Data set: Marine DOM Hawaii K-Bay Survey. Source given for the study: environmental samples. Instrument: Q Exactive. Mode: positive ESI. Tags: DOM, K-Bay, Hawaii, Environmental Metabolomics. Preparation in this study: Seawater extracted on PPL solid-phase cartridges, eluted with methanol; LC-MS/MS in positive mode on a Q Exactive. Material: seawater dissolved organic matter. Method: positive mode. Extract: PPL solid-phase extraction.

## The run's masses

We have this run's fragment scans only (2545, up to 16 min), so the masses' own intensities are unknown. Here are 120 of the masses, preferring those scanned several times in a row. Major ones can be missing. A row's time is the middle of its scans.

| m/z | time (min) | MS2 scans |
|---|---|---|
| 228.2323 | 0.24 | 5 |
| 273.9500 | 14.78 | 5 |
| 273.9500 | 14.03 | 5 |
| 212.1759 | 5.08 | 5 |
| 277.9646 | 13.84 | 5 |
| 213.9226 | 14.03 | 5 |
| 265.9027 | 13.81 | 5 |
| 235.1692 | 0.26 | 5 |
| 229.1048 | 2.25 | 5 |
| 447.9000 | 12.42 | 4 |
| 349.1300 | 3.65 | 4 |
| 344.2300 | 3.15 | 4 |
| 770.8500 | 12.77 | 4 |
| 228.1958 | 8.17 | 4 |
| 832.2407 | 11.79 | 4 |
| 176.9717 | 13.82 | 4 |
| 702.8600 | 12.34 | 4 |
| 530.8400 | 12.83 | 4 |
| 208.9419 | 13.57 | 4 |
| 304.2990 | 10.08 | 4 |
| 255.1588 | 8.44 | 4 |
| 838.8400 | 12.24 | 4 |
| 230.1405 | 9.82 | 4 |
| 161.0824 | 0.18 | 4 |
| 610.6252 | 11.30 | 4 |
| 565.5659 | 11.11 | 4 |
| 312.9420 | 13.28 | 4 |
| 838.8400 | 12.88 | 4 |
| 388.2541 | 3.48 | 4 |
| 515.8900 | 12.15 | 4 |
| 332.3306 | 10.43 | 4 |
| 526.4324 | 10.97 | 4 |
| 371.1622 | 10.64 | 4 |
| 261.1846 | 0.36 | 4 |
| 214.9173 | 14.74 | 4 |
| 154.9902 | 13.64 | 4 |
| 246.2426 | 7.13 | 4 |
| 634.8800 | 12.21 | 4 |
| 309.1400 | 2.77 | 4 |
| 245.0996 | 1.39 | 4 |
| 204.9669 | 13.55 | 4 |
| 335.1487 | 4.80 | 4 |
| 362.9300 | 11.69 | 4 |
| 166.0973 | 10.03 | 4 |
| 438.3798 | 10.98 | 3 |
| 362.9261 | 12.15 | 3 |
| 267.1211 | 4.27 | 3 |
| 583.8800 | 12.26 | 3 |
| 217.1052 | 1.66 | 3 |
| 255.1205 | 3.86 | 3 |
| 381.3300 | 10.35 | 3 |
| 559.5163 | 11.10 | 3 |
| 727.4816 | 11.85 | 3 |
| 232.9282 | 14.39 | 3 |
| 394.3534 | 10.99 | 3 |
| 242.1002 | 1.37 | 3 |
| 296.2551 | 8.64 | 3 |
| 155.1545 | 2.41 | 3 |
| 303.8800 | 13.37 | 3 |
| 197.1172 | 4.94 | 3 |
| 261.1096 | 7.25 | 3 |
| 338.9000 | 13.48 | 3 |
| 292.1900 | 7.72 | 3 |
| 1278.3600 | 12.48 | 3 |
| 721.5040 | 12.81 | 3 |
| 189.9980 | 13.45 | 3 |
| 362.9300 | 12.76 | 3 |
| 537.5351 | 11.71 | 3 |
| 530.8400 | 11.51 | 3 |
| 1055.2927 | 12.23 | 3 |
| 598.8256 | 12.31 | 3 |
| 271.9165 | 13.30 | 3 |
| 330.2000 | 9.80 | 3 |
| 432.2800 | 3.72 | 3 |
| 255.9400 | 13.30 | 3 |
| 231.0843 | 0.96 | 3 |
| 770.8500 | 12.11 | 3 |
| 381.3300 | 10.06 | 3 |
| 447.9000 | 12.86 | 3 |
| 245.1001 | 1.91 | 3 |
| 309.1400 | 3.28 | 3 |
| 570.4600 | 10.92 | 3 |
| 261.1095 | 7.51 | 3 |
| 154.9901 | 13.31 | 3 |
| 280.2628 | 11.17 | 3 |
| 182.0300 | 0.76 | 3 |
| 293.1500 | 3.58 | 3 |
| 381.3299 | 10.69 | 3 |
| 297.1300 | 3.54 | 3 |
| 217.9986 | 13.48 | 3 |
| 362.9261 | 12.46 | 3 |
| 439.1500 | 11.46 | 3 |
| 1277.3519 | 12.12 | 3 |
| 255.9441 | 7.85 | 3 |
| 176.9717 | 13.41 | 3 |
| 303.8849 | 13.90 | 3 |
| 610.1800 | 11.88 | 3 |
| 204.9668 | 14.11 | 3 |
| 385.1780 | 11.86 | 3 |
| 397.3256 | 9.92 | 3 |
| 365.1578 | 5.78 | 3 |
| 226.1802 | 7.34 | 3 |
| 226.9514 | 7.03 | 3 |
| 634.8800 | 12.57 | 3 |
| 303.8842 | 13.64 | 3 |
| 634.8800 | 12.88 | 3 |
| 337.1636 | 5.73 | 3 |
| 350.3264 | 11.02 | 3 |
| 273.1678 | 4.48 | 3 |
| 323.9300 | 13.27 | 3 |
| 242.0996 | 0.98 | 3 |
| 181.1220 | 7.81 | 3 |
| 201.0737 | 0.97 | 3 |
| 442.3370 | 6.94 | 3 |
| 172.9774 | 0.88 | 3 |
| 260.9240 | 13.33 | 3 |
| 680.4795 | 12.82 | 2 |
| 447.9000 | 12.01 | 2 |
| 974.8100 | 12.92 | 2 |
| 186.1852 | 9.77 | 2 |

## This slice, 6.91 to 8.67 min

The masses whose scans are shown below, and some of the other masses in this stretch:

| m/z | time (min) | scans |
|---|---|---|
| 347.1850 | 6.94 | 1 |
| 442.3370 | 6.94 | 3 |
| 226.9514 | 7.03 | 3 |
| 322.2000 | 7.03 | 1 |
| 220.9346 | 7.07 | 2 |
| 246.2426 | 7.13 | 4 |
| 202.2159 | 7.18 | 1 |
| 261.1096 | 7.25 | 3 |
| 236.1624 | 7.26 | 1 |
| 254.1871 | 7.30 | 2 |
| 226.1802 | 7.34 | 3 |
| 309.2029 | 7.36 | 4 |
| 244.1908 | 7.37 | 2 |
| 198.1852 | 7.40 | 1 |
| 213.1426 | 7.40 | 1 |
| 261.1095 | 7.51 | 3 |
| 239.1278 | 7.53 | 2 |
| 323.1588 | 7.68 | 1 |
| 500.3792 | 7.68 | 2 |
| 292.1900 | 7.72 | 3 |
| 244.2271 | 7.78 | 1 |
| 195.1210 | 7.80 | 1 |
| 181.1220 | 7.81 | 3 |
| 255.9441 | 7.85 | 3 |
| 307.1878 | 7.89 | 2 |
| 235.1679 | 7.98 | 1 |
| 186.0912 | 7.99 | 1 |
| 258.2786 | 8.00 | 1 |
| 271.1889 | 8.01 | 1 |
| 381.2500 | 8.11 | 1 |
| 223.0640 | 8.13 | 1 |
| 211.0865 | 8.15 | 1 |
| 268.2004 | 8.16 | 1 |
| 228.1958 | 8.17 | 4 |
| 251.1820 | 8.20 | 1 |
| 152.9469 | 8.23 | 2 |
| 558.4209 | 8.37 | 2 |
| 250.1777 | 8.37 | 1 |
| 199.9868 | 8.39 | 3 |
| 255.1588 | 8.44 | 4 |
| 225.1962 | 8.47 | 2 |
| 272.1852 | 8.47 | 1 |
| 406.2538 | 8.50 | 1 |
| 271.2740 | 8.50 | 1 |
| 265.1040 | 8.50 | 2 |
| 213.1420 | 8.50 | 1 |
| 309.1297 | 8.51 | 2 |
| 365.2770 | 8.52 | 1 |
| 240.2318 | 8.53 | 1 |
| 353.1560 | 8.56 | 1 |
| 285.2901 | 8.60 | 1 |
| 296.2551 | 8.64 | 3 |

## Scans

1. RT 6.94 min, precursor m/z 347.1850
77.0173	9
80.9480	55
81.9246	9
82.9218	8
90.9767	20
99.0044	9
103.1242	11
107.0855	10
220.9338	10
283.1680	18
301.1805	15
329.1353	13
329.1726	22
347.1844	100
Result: Ion formula C20H27O5+; adduct and structure open.

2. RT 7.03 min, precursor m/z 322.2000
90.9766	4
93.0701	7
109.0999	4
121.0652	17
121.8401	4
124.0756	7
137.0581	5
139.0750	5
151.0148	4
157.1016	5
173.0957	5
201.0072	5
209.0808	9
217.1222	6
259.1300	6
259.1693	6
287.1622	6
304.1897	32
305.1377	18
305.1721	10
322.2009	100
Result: Best ion formula, uncertain: C18H28NO4+. Confidence 0.70.
Fragment ions: 93.0701 = C7H9+ | 109.0999 = C8H13+ | 121.0652 = C8H9O+ | 124.0756 = C7H10NO+ | 139.0750 = C8H11O2+ | 157.1016 = C12H13+ | 173.0957 = C12H13O+ | 209.0808 = C11H13O4+ | 217.1222 = C14H17O2+ | 259.1693 = C17H23O2+ | 287.1622 = C18H23O3+ | 304.1897 = C18H26NO3+ | 322.2009 = C18H28NO4+ (precursor)

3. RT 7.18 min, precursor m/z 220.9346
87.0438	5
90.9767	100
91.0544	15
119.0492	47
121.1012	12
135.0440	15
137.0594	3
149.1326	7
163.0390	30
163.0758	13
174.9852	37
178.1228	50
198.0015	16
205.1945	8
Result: No confident formula. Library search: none.

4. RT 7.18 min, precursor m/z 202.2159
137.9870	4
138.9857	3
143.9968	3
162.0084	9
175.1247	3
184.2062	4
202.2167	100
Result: Best ion formula, uncertain: C12H28NO+. A better scan would help confirm this.

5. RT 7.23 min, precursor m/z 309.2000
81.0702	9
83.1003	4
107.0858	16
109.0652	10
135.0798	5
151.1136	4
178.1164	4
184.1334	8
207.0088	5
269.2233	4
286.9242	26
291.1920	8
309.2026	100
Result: No confident formula. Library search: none.

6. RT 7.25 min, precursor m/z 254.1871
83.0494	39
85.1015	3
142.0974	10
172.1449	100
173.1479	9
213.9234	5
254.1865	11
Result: Formula candidates: C13H24N3O2+, score 0.41. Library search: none.

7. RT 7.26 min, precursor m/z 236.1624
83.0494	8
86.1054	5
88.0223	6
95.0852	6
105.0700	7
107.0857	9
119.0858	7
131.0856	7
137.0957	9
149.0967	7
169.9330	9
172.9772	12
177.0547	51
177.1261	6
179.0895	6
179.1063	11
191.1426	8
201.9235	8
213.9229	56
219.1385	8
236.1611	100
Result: Losses from the precursor: CH3NO to 191.1426. No confident formula. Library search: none.

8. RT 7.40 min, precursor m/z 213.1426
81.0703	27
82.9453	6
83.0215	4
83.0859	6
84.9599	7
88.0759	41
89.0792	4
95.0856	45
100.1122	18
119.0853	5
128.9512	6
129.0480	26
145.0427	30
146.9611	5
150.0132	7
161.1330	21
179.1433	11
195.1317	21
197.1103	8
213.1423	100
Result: Losses from the precursor: H2O to 195.1317. No confident formula. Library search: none.

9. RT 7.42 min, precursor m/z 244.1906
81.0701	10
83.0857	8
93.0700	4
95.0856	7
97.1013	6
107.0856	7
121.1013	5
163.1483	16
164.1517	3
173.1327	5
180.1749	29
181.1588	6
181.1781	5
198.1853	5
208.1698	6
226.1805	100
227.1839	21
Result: Ion C13H26NO3+, likely [M+H]+ of C13H25NO3; structure open. Confidence 0.97. Class: Fatty Acyls.
Fragment ions: 81.0701 = C6H9+ | 83.0857 = C6H11+ | 95.0856 = C7H11+ | 97.1013 = C7H13+ | 107.0856 = C8H11+ | 121.1013 = C9H13+ | 163.1483 = C12H19+ | 173.1327 = C13H17+ | 180.1749 = C12H22N+ | 181.1588 = C12H21O+ | 198.1853 = C12H24NO+ | 208.1698 = C13H22NO+ | 226.1805 = C13H24NO2+
Chance of each structure for C13H25NO3 [M+H]+: 13-amino-13-oxotridecanoic acid, NC(=O)CCCCCCCCCCCC(=O)O (in silico) 21% | something else 79%

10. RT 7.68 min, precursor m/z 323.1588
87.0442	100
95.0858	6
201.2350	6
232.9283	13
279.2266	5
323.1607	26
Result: No confident formula. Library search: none.

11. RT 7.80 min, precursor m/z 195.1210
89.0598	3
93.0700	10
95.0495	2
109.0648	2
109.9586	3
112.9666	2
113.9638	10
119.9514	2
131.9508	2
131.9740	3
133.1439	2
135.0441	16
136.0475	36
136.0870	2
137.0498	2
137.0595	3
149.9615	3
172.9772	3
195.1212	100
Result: Ion formula C11H16NO2+; adduct and structure open. The selected precursor is its M+1 isotope peak.

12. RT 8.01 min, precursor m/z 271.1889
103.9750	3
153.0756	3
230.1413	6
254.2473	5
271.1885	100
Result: Best ion formula, uncertain: C13H28NaO4+. This ion alone may not settle the call.

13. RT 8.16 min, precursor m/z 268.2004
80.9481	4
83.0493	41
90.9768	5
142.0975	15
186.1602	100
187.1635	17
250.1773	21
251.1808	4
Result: Best ion formula, uncertain: C14H26N3O2+. Confidence 0.88.
Fragment ions: 83.0493 = C5H7O+ | 142.0975 = C6H12N3O+ | 186.1602 = C9H20N3O+

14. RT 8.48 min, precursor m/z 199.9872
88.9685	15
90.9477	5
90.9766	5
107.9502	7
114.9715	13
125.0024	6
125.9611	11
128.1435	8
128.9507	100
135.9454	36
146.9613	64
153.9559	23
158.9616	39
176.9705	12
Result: Likely inorganic or metal-containing ion. Confidence 0.80.

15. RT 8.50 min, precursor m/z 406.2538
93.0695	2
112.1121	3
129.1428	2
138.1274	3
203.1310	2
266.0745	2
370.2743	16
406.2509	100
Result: Best ion formula, uncertain: C24H37ClNO2+. A better scan would help confirm this. Confidence 0.63.
Fragment ions: 93.0695 = C7H9+ | 112.1121 = C7H14N+ | 138.1274 = C9H16N+ | 370.2743 = C24H36NO2+ | 406.2509 = C24H37ClNO2+ (precursor)
Chance of each structure for C24H36ClNO2 [M+H]+: CCCCCCc1ccc(N2CCC(Cl)C2CC=CCCCC(=O)OC)cc1 25% | something else 75%

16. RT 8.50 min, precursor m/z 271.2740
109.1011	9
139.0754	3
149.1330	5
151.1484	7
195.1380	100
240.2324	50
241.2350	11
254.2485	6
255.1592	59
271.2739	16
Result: Ion formula C16H35N2O+; adduct and structure open. Some main peaks are unassigned, so the spectrum may be mixed.

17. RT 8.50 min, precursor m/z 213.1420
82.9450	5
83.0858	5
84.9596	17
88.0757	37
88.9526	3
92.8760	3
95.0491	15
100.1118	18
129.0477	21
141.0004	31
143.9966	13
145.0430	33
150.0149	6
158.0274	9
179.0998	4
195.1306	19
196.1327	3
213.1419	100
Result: Losses from the precursor: H2O to 195.1306. No confident formula. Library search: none.

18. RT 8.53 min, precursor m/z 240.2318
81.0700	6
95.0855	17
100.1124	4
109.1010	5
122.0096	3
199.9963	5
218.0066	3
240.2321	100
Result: Ion C15H30NO+, likely [M+H]+ of C15H29NO; structure open. Confidence 0.88.
Fragment ions: 81.0700 = C6H9+ | 95.0855 = C7H11+ | 100.1124 = C6H14N+ | 109.1010 = C8H13+ | 240.2321 = C15H30NO+ (precursor)

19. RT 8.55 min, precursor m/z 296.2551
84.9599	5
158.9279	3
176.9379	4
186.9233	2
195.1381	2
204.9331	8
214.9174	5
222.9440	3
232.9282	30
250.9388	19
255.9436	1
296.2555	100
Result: Likely inorganic or metal-containing ion. Confidence 0.80.

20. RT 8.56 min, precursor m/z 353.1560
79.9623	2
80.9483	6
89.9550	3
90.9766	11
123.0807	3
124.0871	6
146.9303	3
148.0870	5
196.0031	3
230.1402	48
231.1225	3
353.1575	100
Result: Best ion formula, uncertain: C16H26NaO7+. This ion alone may not settle the call.

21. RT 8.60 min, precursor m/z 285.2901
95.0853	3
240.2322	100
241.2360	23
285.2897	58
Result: [M+H]+ of C17H36N2O; probably N-[3-(Dimethylamino)propyl]dodecanamide, CCCCCCCCCCCC(=O)NCCCN(C)C or a near isomer. Confidence 0.90. Class: Fatty Acyls.
Fragment ions: 240.2322 = C15H30NO+ | 285.2897 = C17H37N2O+ (precursor)

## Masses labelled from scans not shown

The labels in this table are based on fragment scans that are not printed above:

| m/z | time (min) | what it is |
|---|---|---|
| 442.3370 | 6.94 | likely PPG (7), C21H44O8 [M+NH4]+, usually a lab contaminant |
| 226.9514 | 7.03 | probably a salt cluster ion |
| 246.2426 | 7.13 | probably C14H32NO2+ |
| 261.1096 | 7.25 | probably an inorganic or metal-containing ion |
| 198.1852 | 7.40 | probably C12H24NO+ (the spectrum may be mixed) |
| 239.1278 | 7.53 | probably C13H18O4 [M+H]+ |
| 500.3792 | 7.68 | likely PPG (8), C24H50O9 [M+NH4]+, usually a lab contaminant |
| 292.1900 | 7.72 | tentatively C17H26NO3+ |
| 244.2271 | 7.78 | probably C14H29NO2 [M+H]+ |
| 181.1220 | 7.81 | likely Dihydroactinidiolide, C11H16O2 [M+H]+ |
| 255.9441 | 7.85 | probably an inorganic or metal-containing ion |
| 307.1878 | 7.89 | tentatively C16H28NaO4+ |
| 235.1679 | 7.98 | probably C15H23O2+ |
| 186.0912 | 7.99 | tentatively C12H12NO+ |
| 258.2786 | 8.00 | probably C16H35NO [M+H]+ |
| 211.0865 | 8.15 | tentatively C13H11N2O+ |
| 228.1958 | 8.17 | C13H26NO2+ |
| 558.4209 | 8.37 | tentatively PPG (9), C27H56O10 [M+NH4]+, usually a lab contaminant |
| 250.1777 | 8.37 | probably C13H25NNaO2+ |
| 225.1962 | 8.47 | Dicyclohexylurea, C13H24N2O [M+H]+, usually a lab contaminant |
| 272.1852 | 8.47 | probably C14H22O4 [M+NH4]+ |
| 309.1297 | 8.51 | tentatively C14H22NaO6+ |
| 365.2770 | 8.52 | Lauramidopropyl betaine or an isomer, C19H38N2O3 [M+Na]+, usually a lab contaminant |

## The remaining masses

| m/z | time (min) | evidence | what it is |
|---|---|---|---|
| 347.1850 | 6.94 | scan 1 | probably C20H27O5+ |
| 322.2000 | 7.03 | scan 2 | tentatively C18H28NO4+ |
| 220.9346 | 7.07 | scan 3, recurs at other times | unknown (perhaps background, or a peak's tail) |
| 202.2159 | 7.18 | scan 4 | tentatively C12H28NO+ |
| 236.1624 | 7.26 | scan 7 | unknown |
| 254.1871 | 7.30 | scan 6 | unknown |
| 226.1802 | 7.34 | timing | probably [M+H-H2O]+ of the molecule that gives 244.1908 (C13H25NO3) |
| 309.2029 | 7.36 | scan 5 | unknown |
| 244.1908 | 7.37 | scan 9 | probably C13H25NO3 [M+H]+ |
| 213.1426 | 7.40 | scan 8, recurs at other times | unknown (perhaps background, or a peak's tail) |
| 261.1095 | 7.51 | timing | probably [M+Na]+ of the molecule that gives 239.1278 (C13H18O4) |
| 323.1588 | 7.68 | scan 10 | unknown |
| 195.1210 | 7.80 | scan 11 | perhaps an isotope peak of C11H16NO2+ |
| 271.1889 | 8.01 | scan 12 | tentatively C13H28NaO4+ |
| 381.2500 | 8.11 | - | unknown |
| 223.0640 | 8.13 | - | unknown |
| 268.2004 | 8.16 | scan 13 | tentatively C14H26N3O2+ |
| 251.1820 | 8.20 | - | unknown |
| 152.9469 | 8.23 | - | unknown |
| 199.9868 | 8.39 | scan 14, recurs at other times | probably an inorganic or metal-containing ion (perhaps background, or a peak's tail) |
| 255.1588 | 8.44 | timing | probably [M+H]+ of the molecule that gives 272.1852 (C14H22O4) |
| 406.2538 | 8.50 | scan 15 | tentatively C24H37ClNO2+ |
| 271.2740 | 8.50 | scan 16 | probably C16H35N2O+ (the spectrum may be mixed) |
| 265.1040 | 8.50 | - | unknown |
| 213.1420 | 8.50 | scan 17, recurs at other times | unknown (perhaps background, or a peak's tail) |
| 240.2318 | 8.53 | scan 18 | probably C15H29NO [M+H]+ |
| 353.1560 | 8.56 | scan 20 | tentatively C16H26NaO7+ |
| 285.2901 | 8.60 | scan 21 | likely N-[3-(Dimethylamino)propyl]dodecanamide or an isomer, C17H36N2O [M+H]+, usually a lab contaminant |
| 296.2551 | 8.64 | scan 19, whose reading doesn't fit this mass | unknown |

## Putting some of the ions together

- At 7.37 min, 2 masses probably come from one molecule, C13H25NO3: 244.1908 [M+H]+ and 226.1802 [M+H-H2O]+.
- At 7.53 min, 2 masses probably come from one molecule, C13H18O4: 239.1278 [M+H]+ and 261.1095 [M+Na]+.
- At 8.47 min, 2 masses probably come from one molecule, C14H22O4: 272.1852 [M+NH4]+ and 255.1588 [M+H]+.